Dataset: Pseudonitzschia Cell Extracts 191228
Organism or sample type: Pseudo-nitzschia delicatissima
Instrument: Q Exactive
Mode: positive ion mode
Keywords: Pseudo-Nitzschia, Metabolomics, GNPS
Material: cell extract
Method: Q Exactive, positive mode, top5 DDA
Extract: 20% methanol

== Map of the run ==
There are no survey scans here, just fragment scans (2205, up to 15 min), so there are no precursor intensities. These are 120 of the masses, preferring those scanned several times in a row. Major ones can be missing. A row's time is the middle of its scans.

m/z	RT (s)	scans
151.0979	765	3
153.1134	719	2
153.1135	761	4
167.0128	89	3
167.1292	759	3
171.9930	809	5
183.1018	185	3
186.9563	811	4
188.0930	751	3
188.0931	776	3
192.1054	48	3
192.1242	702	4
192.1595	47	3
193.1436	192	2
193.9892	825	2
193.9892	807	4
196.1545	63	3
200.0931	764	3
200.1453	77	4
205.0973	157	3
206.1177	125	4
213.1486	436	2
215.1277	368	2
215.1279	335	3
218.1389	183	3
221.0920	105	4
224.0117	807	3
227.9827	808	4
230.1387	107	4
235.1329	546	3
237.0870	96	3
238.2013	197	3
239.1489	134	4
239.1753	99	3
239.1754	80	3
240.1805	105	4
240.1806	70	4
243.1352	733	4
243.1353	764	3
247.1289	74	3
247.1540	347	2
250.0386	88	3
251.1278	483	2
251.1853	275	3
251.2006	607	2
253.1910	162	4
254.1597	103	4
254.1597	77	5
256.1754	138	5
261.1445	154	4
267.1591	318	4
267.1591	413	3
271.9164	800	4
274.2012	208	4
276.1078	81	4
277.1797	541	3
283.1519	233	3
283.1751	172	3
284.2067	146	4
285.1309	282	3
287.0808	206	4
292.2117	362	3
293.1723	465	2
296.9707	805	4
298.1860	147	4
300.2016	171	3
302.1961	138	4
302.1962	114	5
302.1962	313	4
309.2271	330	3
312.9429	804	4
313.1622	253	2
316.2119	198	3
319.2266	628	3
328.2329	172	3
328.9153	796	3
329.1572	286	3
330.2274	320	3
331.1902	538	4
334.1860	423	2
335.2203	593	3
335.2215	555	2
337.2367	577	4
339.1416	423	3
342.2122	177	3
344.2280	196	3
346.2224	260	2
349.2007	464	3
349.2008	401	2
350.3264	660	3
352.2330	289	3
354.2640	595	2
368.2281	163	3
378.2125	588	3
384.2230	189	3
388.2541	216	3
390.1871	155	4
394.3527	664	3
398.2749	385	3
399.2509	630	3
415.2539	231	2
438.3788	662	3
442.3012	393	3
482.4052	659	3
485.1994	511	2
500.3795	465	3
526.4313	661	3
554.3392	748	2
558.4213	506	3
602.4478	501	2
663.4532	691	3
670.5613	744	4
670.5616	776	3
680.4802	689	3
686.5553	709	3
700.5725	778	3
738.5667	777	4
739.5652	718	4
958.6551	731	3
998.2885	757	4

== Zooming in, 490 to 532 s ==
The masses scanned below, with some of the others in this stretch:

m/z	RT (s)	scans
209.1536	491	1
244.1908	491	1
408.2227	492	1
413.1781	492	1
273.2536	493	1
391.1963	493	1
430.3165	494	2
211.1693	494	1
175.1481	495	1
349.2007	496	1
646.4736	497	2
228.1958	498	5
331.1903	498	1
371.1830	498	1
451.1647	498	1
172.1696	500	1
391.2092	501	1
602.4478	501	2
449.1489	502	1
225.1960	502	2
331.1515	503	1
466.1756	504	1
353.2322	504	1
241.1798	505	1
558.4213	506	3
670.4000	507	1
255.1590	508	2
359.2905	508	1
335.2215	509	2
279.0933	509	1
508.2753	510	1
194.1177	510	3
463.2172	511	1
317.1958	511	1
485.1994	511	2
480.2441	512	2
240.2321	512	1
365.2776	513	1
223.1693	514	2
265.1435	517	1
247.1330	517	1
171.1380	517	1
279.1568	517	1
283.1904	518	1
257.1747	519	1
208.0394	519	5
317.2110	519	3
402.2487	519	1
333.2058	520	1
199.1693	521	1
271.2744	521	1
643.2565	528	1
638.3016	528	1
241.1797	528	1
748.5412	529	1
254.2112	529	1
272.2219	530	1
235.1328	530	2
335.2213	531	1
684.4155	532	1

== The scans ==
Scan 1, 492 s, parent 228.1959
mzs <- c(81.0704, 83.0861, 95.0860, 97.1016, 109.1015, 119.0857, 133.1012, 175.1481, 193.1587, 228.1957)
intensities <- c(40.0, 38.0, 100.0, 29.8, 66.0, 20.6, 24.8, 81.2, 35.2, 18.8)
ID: The ion is C13H26NO2+.
Peak formulas, by exact mass: 81.0704 = C6H9+; 83.0861 = C6H11+; 95.0860 = C7H11+; 97.1016 = C7H13+; 109.1015 = C8H13+; 119.0857 = C9H11+; 133.1012 = C10H13+; 175.1481 = C13H19+ (2 H2O + NH3 lost); 193.1587 = C13H21O+ (H2O + NH3 lost); 228.1957 = C13H26NO2+ (precursor)

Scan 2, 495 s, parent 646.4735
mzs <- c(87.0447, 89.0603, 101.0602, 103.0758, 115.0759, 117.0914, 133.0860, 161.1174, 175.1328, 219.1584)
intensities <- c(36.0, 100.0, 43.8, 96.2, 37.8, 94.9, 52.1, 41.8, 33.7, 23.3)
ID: C31H68NO12+; most likely C31H64O12 as [M+NH4]+. No structure assigned.
Peak formulas, by exact mass: 87.0447 = C4H7O2+; 89.0603 = C4H9O2+; 101.0602 = C5H9O2+; 103.0758 = C5H11O2+; 115.0759 = C6H11O2+; 117.0914 = C6H13O2+; 133.0860 = C6H13O3+; 161.1174 = C8H17O3+; 175.1328 = C9H19O3+

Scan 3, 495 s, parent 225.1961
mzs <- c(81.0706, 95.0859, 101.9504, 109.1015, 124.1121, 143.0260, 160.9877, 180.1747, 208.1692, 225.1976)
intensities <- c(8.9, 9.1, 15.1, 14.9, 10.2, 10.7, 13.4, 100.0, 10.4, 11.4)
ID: The ion is C13H25N2O+.
Peak formulas, by exact mass: 81.0706 = C6H9+; 95.0859 = C7H11+; 109.1015 = C8H13+; 124.1121 = C8H14N+; 180.1747 = C12H22N+ (CH3NO lost); 208.1692 = C13H22NO+ (NH3 lost); 225.1976 = C13H25N2O+ (precursor)

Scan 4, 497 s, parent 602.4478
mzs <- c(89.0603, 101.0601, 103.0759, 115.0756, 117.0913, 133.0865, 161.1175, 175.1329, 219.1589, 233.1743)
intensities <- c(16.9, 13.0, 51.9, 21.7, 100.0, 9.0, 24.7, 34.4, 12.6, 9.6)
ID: C29H64NO11+; most likely C29H60O11 as [M+NH4]+. No structure assigned.
Peak formulas, by exact mass: 89.0603 = C4H9O2+; 101.0601 = C5H9O2+; 103.0759 = C5H11O2+; 115.0756 = C6H11O2+; 117.0913 = C6H13O2+; 133.0865 = C6H13O3+; 161.1175 = C8H17O3+; 175.1329 = C9H19O3+; 219.1589 = C11H23O4+; 233.1743 = C12H25O4+

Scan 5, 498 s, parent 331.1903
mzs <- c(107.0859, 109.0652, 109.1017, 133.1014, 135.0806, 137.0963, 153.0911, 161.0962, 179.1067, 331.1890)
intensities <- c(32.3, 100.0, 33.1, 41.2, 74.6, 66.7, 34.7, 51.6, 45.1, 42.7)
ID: The ion is C20H27O4+.
Peak formulas, by exact mass: 107.0859 = C8H11+; 109.0652 = C7H9O+; 109.1017 = C8H13+; 133.1014 = C10H13+; 135.0806 = C9H11O+; 137.0963 = C9H13O+; 153.0911 = C9H13O2+; 161.0962 = C11H13O+; 179.1067 = C11H15O2+; 331.1890 = C20H27O4+ (precursor)

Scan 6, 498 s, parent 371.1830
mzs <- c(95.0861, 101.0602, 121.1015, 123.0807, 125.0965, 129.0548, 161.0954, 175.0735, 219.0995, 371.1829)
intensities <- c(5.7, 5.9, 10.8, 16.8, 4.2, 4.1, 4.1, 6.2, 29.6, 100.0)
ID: Tentative composition C20H28NaO5+.
Peak formulas, by exact mass: 95.0861 = C7H11+; 101.0602 = C5H9O2+; 121.1015 = C9H13+; 123.0807 = C8H11O+; 125.0965 = C8H13O+; 129.0548 = C6H9O3+; 175.0735 = C9H12NaO2+; 219.0995 = C11H16NaO3+; 371.1829 = C20H28NaO5+ (precursor)

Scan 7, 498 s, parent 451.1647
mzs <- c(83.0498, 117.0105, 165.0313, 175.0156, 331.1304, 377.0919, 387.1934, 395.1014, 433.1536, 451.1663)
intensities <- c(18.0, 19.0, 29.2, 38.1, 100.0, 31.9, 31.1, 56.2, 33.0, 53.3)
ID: Low-mass fragments fit 83.0498 C5H7O+.

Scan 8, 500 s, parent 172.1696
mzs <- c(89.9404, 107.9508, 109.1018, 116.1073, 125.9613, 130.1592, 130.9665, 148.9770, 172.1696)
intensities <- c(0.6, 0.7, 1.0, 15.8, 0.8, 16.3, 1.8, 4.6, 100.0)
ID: C10H22NO+; most likely C10H21NO as [M+H]+. No structure assigned. Likely class: Carboxylic acids and derivatives.
Peak formulas, by exact mass: 109.1018 = C8H13+; 116.1073 = C6H14NO+ (C4H8 lost); 130.1592 = C8H20N+ (C2H2O lost); 172.1696 = C10H22NO+ (precursor)
Candidates for C10H21NO [M+H]+, with the chance of each: N,N-Dibutylacetamide, CCCCN(CCCC)C(C)=O: 0.17; something else: 0.83

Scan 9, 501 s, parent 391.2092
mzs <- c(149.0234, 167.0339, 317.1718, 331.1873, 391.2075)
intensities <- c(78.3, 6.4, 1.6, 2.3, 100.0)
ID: Ranked ion formulas (unconfirmed): C20H32NaO6+, score 0.38. Low-mass fragments fit 149.0234 C8H5O3+.

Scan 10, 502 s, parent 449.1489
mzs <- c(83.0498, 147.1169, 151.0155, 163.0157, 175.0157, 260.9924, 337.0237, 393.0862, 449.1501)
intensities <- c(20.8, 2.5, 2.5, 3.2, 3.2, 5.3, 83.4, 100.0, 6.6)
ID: Tentatively CC(C)(C)c1ccc(OP2(=O)OCC3(COP(=O)(O)OC3)CO2)c(C(C)(C)C)c1 (C19H30O8P2, [M+H]+).
Peak formulas, by exact mass: 83.0498 = C5H7O+; 260.9924 = C5H11O8P2+; 337.0237 = C11H15O8P2+; 393.0862 = C15H23O8P2+ (C4H8 lost); 449.1501 = C19H31O8P2+ (precursor)
Candidates for C19H30O8P2 [M+H]+, with the chance of each: CC(C)(C)c1ccc(OP2(=O)OCC3(COP(=O)(O)OC3)CO2)c(C(C)(C)C)c1: 0.51; something else: 0.49

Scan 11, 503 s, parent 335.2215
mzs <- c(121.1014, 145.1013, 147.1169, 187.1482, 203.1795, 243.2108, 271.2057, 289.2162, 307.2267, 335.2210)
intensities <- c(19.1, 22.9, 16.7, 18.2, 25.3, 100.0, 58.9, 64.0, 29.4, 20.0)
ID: The ion is C20H31O4+.
Peak formulas, by exact mass: 121.1014 = C9H13+; 145.1013 = C11H13+; 147.1169 = C11H15+; 187.1482 = C14H19+; 203.1795 = C15H23+; 243.2108 = C18H27+ (C2H4O4 lost); 271.2057 = C19H27O+ (CH2O2 + H2O lost); 289.2162 = C19H29O2+ (CH2O2 lost); 307.2267 = C19H31O3+ (CO lost); 335.2210 = C20H31O4+ (precursor)

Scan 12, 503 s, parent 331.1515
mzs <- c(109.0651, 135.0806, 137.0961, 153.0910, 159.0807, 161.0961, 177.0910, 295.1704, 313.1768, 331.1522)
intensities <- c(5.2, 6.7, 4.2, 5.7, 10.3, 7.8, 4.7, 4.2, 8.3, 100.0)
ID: Low-mass fragments fit 161.0961 C11H13O+, 137.0961 C9H13O+, 135.0806 C9H11O+, 109.0651 C7H9O+.

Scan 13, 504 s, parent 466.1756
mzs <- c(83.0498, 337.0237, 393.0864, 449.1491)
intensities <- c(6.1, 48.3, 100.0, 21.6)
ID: Comes out with scan 10, and together they fit one molecule, C19H30O8P2, as [M+H]+ there and [M+NH4]+ here. The ion is then C19H34NO8P2+.
Peak formulas, by exact mass: 83.0498 = C5H7O+; 337.0237 = C11H15O8P2+; 393.0864 = C15H23O8P2+ (C4H11N lost); 449.1491 = C19H31O8P2+ (NH3 lost)

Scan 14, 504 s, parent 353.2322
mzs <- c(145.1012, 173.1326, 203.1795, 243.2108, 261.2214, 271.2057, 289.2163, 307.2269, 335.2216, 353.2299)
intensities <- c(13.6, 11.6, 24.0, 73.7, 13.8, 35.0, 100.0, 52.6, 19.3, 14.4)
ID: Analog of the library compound (C=CC1(C)CC(O)C2(CCC3C(C)(C(=O)O)CCCC3(C)C2=O)C1); mass difference +18.0106, +H2O. That gives C20H33O5+. The scaffold is a hypothesis.
Peak formulas, by exact mass: 145.1012 = C11H13+; 173.1326 = C13H17+; 243.2108 = C18H27+; 261.2214 = C18H29O+ (C2H4O4 lost); 271.2057 = C19H27O+; 289.2163 = C19H29O2+ (CH2O2 + H2O lost); 307.2269 = C19H31O3+ (CH2O2 lost); 335.2216 = C20H31O4+ (H2O lost); 353.2299 = C20H33O5+ (precursor)

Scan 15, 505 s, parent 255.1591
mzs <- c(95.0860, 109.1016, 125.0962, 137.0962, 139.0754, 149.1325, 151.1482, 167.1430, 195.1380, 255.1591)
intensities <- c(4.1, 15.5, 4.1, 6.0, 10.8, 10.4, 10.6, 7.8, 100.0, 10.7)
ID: C14H23O4+; most likely C14H22O4 as [M+H]+. No structure assigned.
Peak formulas, by exact mass: 95.0860 = C7H11+; 109.1016 = C8H13+; 125.0962 = C8H13O+; 137.0962 = C9H13O+; 139.0754 = C8H11O2+; 149.1325 = C11H17+; 151.1482 = C11H19+; 167.1430 = C11H19O+ (C3H4O3 lost); 195.1380 = C12H19O2+ (C2H4O2 lost); 255.1591 = C14H23O4+ (precursor)

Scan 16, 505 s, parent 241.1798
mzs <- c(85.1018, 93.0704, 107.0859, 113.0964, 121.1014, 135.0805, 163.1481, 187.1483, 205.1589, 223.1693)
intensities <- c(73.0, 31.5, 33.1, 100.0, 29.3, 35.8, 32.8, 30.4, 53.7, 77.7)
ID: The ion is C14H25O3+.
Peak formulas, by exact mass: 85.1018 = C6H13+; 93.0704 = C7H9+; 107.0859 = C8H11+; 113.0964 = C7H13O+; 121.1014 = C9H13+; 163.1481 = C12H19+ (C2H6O3 lost); 187.1483 = C14H19+ (3 H2O lost); 205.1589 = C14H21O+ (2 H2O lost); 223.1693 = C14H23O2+ (H2O lost)

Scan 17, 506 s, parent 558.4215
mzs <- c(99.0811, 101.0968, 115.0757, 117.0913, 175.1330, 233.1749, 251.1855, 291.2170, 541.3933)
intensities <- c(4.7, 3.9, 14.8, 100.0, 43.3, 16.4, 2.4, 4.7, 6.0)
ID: Tentatively PPG (9), CC(O)COC(C)COC(C)COC(C)COC(C)COC(C)COC(C)COC(C)COC(C)CO (C27H56O10, [M+NH4]+).
Peak formulas, by exact mass: 99.0811 = C6H11O+; 115.0757 = C6H11O2+; 117.0913 = C6H13O2+; 175.1330 = C9H19O3+; 233.1749 = C12H25O4+; 291.2170 = C15H31O5+
Candidates for C27H56O10 [M+NH4]+, with the chance of each: PPG (9), CC(O)COC(C)COC(C)COC(C)COC(C)COC(C)COC(C)COC(C)COC(C)CO: 0.67; something else: 0.33

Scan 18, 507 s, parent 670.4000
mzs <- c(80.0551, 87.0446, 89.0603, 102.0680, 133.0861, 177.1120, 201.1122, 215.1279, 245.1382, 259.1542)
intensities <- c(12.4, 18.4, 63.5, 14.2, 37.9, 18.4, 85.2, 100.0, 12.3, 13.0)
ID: C31H60NO14+; most likely C31H56O14 as [M+NH4]+. No structure assigned.
Peak formulas, by exact mass: 87.0446 = C4H7O2+; 89.0603 = C4H9O2+; 133.0861 = C6H13O3+; 177.1120 = C8H17O4+; 201.1122 = C10H17O4+; 215.1279 = C11H19O4+; 245.1382 = C12H21O5+; 259.1542 = C13H23O5+
Candidates for C31H56O14 [M+NH4]+, with the chance of each: O=C(O)CCCCCCCC(=O)OCCOCCOCCOCCOCCOCCOCCOC(=O)CCCCCCC(=O)O (in silico): 0.19; something else: 0.81

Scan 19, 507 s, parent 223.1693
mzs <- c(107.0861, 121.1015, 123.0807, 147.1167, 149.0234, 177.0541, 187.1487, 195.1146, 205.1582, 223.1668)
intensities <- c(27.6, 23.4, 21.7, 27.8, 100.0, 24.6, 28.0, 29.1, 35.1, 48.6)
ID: The ion is C14H23O2+.
Peak formulas, by exact mass: 107.0861 = C8H11+; 121.1015 = C9H13+; 123.0807 = C8H11O+; 147.1167 = C11H15+ (C3H8O2 lost); 187.1487 = C14H19+ (2 H2O lost)

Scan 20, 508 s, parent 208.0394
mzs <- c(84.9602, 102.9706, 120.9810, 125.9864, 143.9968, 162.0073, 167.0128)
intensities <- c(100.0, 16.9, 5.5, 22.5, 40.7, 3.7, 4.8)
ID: Likely calcium adduct ion: CaC7H10N3O2+.

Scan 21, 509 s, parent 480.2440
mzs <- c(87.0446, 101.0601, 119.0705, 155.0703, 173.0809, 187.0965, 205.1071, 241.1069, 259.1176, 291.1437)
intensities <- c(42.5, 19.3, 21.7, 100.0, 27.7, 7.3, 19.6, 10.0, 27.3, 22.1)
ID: C21H38NO11+; most likely C21H34O11 as [M+NH4]+. No structure assigned.
Peak formulas, by exact mass: 87.0446 = C4H7O2+; 101.0601 = C5H9O2+; 119.0705 = C5H11O3+; 155.0703 = C8H11O3+; 173.0809 = C8H13O4+; 187.0965 = C9H15O4+; 205.1071 = C9H17O5+; 241.1069 = C12H17O5+; 259.1176 = C12H19O6+; 291.1437 = C13H23O7+
Candidates for C21H34O11 [M+NH4]+, with the chance of each: COC(=O)CC(C)OC(=O)CC(C)OC(=O)CC(C)OC(=O)CC(C)OC(=O)CC(C)O (in silico): 0.18; something else: 0.82

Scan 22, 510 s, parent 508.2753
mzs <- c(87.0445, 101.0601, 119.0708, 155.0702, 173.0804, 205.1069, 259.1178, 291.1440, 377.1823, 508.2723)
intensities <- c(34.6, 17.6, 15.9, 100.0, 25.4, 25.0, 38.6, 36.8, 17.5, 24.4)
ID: C23H42NO11+; most likely C23H38O11 as [M+NH4]+. No structure assigned. Likely class: Carboxylic acids and derivatives.
Peak formulas, by exact mass: 87.0445 = C4H7O2+; 101.0601 = C5H9O2+; 119.0708 = C5H11O3+; 155.0702 = C8H11O3+; 173.0804 = C8H13O4+; 205.1069 = C9H17O5+; 259.1178 = C12H19O6+; 291.1440 = C13H23O7+; 377.1823 = C17H29O9+; 508.2723 = C23H42NO11+ (precursor)

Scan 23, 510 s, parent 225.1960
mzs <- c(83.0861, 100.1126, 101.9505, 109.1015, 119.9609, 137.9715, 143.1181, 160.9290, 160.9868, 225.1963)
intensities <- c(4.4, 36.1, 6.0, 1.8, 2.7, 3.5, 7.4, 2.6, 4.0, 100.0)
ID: Likely Dicyclohexylurea, O=C(NC1CCCCC1)NC1CCCCC1 (C13H24N2O, [M+H]+). Likely class: Organic carbonic acids and derivatives. This scan alone may not settle the call.
Peak formulas, by exact mass: 83.0861 = C6H11+ (*C1CCCCC1); 100.1126 = C6H14N+ (*NC1CCCCC1); 109.1015 = C8H13+; 143.1181 = C7H15N2O+ (*NC(=O)NC1CCCCC1); 225.1963 = C13H25N2O+ (precursor)
Candidates for C13H24N2O [M+H]+, with the chance of each: Dicyclohexylurea, O=C(NC1CCCCC1)NC1CCCCC1: 0.79; something else: 0.21

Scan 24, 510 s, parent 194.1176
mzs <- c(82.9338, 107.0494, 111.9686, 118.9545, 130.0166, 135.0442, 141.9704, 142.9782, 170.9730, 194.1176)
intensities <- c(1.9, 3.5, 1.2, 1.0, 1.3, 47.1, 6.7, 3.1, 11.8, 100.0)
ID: Tentative composition C11H16NO2+. The call may need more than this one scan.
Peak formulas, by exact mass: 107.0494 = C7H7O+ (C4H9NO lost); 135.0442 = C8H7O2+ (C3H9N lost); 194.1176 = C11H16NO2+ (precursor)

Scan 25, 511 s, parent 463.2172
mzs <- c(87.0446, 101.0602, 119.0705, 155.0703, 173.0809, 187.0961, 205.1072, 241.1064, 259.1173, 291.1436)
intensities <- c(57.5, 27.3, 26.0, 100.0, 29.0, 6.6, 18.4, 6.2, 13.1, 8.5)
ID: Comes out with scan 21, and together they fit one molecule, C21H34O11, as [M+NH4]+ there and [M+H]+ here. The ion is then C21H35O11+.
Peak formulas, by exact mass: 87.0446 = C4H7O2+; 101.0602 = C5H9O2+; 119.0705 = C5H11O3+; 155.0703 = C8H11O3+; 173.0809 = C8H13O4+; 187.0961 = C9H15O4+; 205.1072 = C9H17O5+; 259.1173 = C12H19O6+; 291.1436 = C13H23O7+

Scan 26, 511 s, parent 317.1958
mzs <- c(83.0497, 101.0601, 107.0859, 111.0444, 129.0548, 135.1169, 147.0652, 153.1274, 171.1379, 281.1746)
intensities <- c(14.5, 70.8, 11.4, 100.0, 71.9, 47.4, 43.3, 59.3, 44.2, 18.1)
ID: C16H29O6+; most likely C16H28O6 as [M+H]+. No structure assigned.
Peak formulas, by exact mass: 83.0497 = C5H7O+; 101.0601 = C5H9O2+; 107.0859 = C8H11+; 111.0444 = C6H7O2+; 129.0548 = C6H9O3+; 135.1169 = C10H15+; 147.0652 = C6H11O4+; 153.1274 = C10H17O+; 171.1379 = C10H19O2+; 281.1746 = C16H25O4+ (2 H2O lost)

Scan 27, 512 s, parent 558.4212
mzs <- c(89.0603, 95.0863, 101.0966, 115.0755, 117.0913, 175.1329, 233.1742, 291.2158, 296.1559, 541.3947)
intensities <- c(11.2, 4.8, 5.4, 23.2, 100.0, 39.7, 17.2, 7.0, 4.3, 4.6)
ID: Tentatively PPG (9), CC(O)COC(C)COC(C)COC(C)COC(C)COC(C)COC(C)COC(C)COC(C)CO (C27H56O10, [M+NH4]+).
Peak formulas, by exact mass: 89.0603 = C4H9O2+; 95.0863 = C7H11+; 101.0966 = C6H13O+; 115.0755 = C6H11O2+; 117.0913 = C6H13O2+; 175.1329 = C9H19O3+; 541.3947 = C27H57O10+ (NH3 lost)
Candidates for C27H56O10 [M+NH4]+, with the chance of each: PPG (9), CC(O)COC(C)COC(C)COC(C)COC(C)COC(C)COC(C)COC(C)COC(C)CO: 0.66; something else: 0.34

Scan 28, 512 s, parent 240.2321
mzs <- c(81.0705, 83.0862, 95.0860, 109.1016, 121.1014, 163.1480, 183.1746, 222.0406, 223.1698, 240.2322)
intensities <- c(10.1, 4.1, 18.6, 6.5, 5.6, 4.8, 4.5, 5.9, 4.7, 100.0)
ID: The ion is C15H30NO+.
Peak formulas, by exact mass: 81.0705 = C6H9+; 83.0862 = C6H11+; 95.0860 = C7H11+; 109.1016 = C8H13+; 121.1014 = C9H13+; 163.1480 = C12H19+; 183.1746 = C12H23O+ (C3H7N lost); 240.2322 = C15H30NO+ (precursor)

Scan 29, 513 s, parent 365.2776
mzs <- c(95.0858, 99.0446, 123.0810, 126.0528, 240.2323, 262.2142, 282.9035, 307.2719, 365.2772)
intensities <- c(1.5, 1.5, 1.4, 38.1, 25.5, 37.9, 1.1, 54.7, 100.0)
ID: [M+Na]+ of C19H38N2O3: Lauramidopropyl betaine, CCCCCCCCCCCC(=O)NCCC[N+](C)(C)CC(=O)[O-], or an isomer much like it.
Peak formulas, by exact mass: 126.0528 = C4H9NNaO2+; 240.2323 = C15H30NO+; 262.2142 = C15H29NNaO+; 307.2719 = C17H36N2NaO+ (C2H2O2 lost); 365.2772 = C19H38N2NaO3+ (precursor)

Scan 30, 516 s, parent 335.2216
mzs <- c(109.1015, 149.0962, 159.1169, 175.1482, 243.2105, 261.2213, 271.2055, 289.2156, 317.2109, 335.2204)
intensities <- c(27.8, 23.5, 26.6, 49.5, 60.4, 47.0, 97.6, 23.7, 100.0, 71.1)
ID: Losses from the precursor: H2O to 317.2109, CH2O2 to 289.2156, CH2O2 + H2O to 271.2055, C2H2O3 to 261.2213. Low-mass fragments fit 159.1169 C12H15+, 149.0962 C10H13O+, 109.1015 C8H13+.

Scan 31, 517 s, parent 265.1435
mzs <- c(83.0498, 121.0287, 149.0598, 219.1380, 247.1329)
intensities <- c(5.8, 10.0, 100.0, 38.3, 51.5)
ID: Tentatively 5-(4-ethoxyphenyl)-3,3-dimethyl-5-oxopentanoic acid, CCOc1ccc(C(=O)CC(C)(C)CC(=O)O)cc1 (C15H20O4, [M+H]+).
Peak formulas, by exact mass: 83.0498 = C5H7O+; 121.0287 = C7H5O2+; 149.0598 = C9H9O2+; 219.1380 = C14H19O2+ (CH2O2 lost); 247.1329 = C15H19O3+ (H2O lost)
Candidates for C15H20O4 [M+H]+, with the chance of each: 5-(4-ethoxyphenyl)-3,3-dimethyl-5-oxopentanoic acid, CCOc1ccc(C(=O)CC(C)(C)CC(=O)O)cc1: 0.64; something else: 0.36

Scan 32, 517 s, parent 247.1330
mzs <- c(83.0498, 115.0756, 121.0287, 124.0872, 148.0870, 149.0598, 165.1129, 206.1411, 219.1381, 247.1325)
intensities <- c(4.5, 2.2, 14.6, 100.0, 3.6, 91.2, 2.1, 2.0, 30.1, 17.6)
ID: Elutes with scan 31, and the two masses fit one molecule, C15H20O4, as [M+H]+ there and [M+H-H2O]+ here. So this ion is probably C15H19O3+.
Peak formulas, by exact mass: 83.0498 = C5H7O+; 121.0287 = C7H5O2+; 149.0598 = C9H9O2+ (C6H10O lost); 219.1381 = C14H19O2+ (CO lost); 247.1325 = C15H19O3+ (precursor)

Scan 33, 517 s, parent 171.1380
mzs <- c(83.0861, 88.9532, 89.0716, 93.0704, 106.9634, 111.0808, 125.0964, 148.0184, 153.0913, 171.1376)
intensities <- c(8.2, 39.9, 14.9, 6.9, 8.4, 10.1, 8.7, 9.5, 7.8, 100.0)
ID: C10H19O2+; most likely C10H18O2 as [M+H]+. No structure assigned.

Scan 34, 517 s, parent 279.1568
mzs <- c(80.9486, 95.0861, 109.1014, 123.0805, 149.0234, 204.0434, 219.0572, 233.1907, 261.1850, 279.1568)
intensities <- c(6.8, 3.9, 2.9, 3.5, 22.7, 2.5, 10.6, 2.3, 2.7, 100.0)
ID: The ion is C14H24NaO4+. This ion alone may not settle the call.

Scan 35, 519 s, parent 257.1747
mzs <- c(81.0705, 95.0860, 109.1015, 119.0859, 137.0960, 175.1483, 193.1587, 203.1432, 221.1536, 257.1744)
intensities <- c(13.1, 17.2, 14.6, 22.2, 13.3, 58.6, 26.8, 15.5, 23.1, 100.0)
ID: A weak lead: FA 14:2;O2, C14H24O4, [M+H]+.
Peak formulas, by exact mass: 81.0705 = C6H9+; 95.0860 = C7H11+; 109.1015 = C8H13+; 119.0859 = C9H11+; 137.0960 = C9H13O+; 175.1483 = C13H19+; 193.1587 = C13H21O+ (CH2O2 + H2O lost); 203.1432 = C14H19O+ (3 H2O lost); 221.1536 = C14H21O2+ (2 H2O lost); 257.1744 = C14H25O4+ (precursor)

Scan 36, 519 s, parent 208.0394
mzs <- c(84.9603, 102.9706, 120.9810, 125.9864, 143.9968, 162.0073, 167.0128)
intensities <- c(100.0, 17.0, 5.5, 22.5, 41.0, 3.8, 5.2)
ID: Likely calcium adduct ion: CaC7H10N3O2+.

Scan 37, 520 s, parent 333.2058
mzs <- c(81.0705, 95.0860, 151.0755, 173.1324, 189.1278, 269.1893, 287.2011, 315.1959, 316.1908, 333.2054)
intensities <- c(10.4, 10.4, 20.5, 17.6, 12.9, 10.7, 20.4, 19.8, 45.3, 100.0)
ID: C20H29O4+; most likely C20H28O4 as [M+H]+. No structure assigned.
Peak formulas, by exact mass: 81.0705 = C6H9+; 95.0860 = C7H11+; 151.0755 = C9H11O2+; 173.1324 = C13H17+; 189.1278 = C13H17O+; 287.2011 = C19H27O2+ (CH2O2 lost); 315.1959 = C20H27O3+ (H2O lost); 333.2054 = C20H29O4+ (precursor)

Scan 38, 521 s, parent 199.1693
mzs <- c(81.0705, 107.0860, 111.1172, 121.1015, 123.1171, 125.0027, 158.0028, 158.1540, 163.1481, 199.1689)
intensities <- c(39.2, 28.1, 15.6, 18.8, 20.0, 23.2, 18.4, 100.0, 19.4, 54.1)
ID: C12H23O2+; most likely C12H22O2 as [M+H]+. No structure assigned.
Peak formulas, by exact mass: 81.0705 = C6H9+; 107.0860 = C8H11+; 111.1172 = C8H15+ (C4H8O2 lost); 121.1015 = C9H13+; 123.1171 = C9H15+ (C3H8O2 lost); 163.1481 = C12H19+ (2 H2O lost); 199.1689 = C12H23O2+ (precursor)

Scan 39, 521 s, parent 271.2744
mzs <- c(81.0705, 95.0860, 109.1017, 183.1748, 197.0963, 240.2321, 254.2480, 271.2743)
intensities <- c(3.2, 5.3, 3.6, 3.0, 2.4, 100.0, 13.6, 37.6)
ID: [M+H]+ of C16H34N2O; a weak lead is N-[3-(methylamino)propyl]dodecanamide, CCCCCCCCCCCC(=O)NCCCNC or something close to it.
Peak formulas, by exact mass: 95.0860 = C7H11+; 240.2321 = C15H30NO+ (CH5N lost); 254.2480 = C16H32NO+ (NH3 lost); 271.2743 = C16H35N2O+ (precursor)

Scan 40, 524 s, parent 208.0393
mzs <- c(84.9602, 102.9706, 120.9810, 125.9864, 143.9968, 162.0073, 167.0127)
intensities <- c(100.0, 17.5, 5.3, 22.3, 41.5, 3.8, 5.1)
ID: Likely calcium adduct ion: CaC7H10N3O2+.

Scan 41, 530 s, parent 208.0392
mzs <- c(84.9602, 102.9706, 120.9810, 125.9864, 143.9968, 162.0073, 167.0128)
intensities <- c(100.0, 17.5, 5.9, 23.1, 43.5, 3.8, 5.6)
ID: Likely calcium adduct ion: CaC7H10N3O2+.

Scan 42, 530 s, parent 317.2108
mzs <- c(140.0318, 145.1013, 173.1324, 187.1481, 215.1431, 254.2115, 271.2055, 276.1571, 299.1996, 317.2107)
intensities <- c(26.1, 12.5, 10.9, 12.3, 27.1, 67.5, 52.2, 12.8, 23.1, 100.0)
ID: The ion is C20H29O3+.
Peak formulas, by exact mass: 145.1013 = C11H13+; 173.1324 = C13H17+; 187.1481 = C14H19+; 215.1431 = C15H19O+; 271.2055 = C19H27O+ (CH2O2 lost); 317.2107 = C20H29O3+ (precursor)
Candidates, with the chance of each: Gibberellin A12 aldehyde, C=C1CC23CC1CCC2C1(C)CCCC(C)(C(=O)O)C1C3C=O as [M+H]+: 0.07; CC(C)C1(O)C=C2C(=O)CC3C(C)(C(=O)O)CCCC3(C)C2CC1 as [M+H-H2O]+: 0.07; something else: 0.86

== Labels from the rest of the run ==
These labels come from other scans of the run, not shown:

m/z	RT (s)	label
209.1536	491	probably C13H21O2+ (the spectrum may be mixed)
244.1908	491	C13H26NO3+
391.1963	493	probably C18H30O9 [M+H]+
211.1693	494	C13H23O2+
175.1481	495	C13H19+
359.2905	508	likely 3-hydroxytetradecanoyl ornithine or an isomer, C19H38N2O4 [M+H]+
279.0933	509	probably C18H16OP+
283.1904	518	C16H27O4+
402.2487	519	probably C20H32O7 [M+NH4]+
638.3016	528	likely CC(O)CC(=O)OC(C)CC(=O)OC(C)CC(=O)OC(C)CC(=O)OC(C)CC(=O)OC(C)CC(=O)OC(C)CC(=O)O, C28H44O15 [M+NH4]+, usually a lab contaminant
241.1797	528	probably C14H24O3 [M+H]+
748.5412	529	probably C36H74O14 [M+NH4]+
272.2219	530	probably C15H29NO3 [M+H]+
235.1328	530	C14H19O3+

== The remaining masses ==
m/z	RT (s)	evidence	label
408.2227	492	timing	probably [M+NH4]+ of the molecule that gives 391.1963 (C18H30O9)
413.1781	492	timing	probably [M+Na]+ of the molecule that gives 391.1963 (C18H30O9)
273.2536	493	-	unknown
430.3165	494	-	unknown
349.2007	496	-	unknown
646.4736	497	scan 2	probably C31H64O12 [M+NH4]+
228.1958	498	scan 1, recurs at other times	C13H26NO2+ (perhaps background, or a peak's tail)
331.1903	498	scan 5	C20H27O4+
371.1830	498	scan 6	tentatively C20H28NaO5+
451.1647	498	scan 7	unknown
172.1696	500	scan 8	probably C10H21NO [M+H]+
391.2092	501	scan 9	unknown
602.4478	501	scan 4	probably C29H60O11 [M+NH4]+
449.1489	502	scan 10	tentatively CC(C)(C)c1ccc(OP2(=O)OCC3(COP(=O)(O)OC3)CO2)c(C(C)(C)C)c1, C19H30O8P2 [M+H]+, usually a lab contaminant
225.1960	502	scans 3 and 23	likely Dicyclohexylurea, C13H24N2O [M+H]+, usually a lab contaminant
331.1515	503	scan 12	unknown
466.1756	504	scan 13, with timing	probably [M+NH4]+ of the molecule that gives 449.1489 (C19H30O8P2), usually a lab contaminant
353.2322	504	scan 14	C20H33O5+
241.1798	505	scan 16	C14H25O3+
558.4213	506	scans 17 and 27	tentatively PPG (9), C27H56O10 [M+NH4]+, usually a lab contaminant
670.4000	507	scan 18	probably C31H56O14 [M+NH4]+
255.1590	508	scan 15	probably C14H22O4 [M+H]+
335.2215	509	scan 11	C20H31O4+
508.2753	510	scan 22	probably C23H38O11 [M+NH4]+
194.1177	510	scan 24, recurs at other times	tentatively C11H16NO2+ (perhaps background, or a peak's tail)
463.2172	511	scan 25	probably C21H34O11 [M+H]+
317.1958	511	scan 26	probably C16H28O6 [M+H]+
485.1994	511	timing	probably [M+Na]+ of the molecule that gives 463.2172 (C21H34O11)
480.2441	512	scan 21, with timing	probably [M+NH4]+ of the molecule that gives 463.2172 (C21H34O11)
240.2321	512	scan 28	C15H30NO+
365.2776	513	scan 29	Lauramidopropyl betaine or an isomer, C19H38N2O3 [M+Na]+, usually a lab contaminant
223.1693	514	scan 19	C14H23O2+
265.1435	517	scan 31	tentatively 5-(4-ethoxyphenyl)-3,3-dimethyl-5-oxopentanoic acid, C15H20O4 [M+H]+
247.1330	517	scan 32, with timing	probably [M+H-H2O]+ of the molecule that gives 265.1435 (C15H20O4)
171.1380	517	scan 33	probably C10H18O2 [M+H]+
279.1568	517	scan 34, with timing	probably [M+Na]+ of the molecule that gives 257.1747 (tentatively FA 14:2;O2)
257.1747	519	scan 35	tentatively FA 14:2;O2, C14H24O4 [M+H]+
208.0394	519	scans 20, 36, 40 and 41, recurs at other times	probably a calcium adduct ion (perhaps background, or a peak's tail)
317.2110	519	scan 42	C20H29O3+
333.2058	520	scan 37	probably C20H28O4 [M+H]+
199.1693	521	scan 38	probably C12H22O2 [M+H]+
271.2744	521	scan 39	tentatively N-[3-(methylamino)propyl]dodecanamide or an isomer, C16H34N2O [M+H]+, usually a lab contaminant
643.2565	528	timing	probably [M+Na]+ of the molecule that gives 638.3016 (C28H44O15), usually a lab contaminant
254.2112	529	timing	probably [M+H-H2O]+ of the molecule that gives 272.2219 (C15H29NO3)
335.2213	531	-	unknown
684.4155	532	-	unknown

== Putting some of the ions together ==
- At 493 s, 3 masses probably come from one molecule, C18H30O9: 391.1963 [M+H]+, 413.1781 [M+Na]+ and 408.2227 [M+NH4]+.
- At 502 s, 2 masses probably come from one molecule, tentatively CC(C)(C)c1ccc(OP2(=O)OCC3(COP(=O)(O)OC3)CO2)c(C(C)(C)C)c1 (C19H30O8P2), usually a lab contaminant: 449.1489 [M+H]+ and 466.1756 [M+NH4]+.
- At 511 s, 3 masses probably come from one molecule, C21H34O11: 463.2172 [M+H]+, 485.1994 [M+Na]+ and 480.2441 [M+NH4]+.
- At 517 s, 2 masses probably come from one molecule, tentatively 5-(4-ethoxyphenyl)-3,3-dimethyl-5-oxopentanoic acid (C15H20O4): 265.1435 [M+H]+ and 247.1330 [M+H-H2O]+.
- At 519 s, 2 masses probably come from one molecule, tentatively FA 14:2;O2 (C14H24O4): 257.1747 [M+H]+ and 279.1568 [M+Na]+.
- At 528 s, 2 masses probably come from one molecule, likely CC(O)CC(=O)OC(C)CC(=O)OC(C)CC(=O)OC(C)CC(=O)OC(C)CC(=O)OC(C)CC(=O)OC(C)CC(=O)O (C28H44O15), usually a lab contaminant: 638.3016 [M+NH4]+ and 643.2565 [M+Na]+.
- At 530 s, 2 masses probably come from one molecule, C15H29NO3: 272.2219 [M+H]+ and 254.2112 [M+H-H2O]+.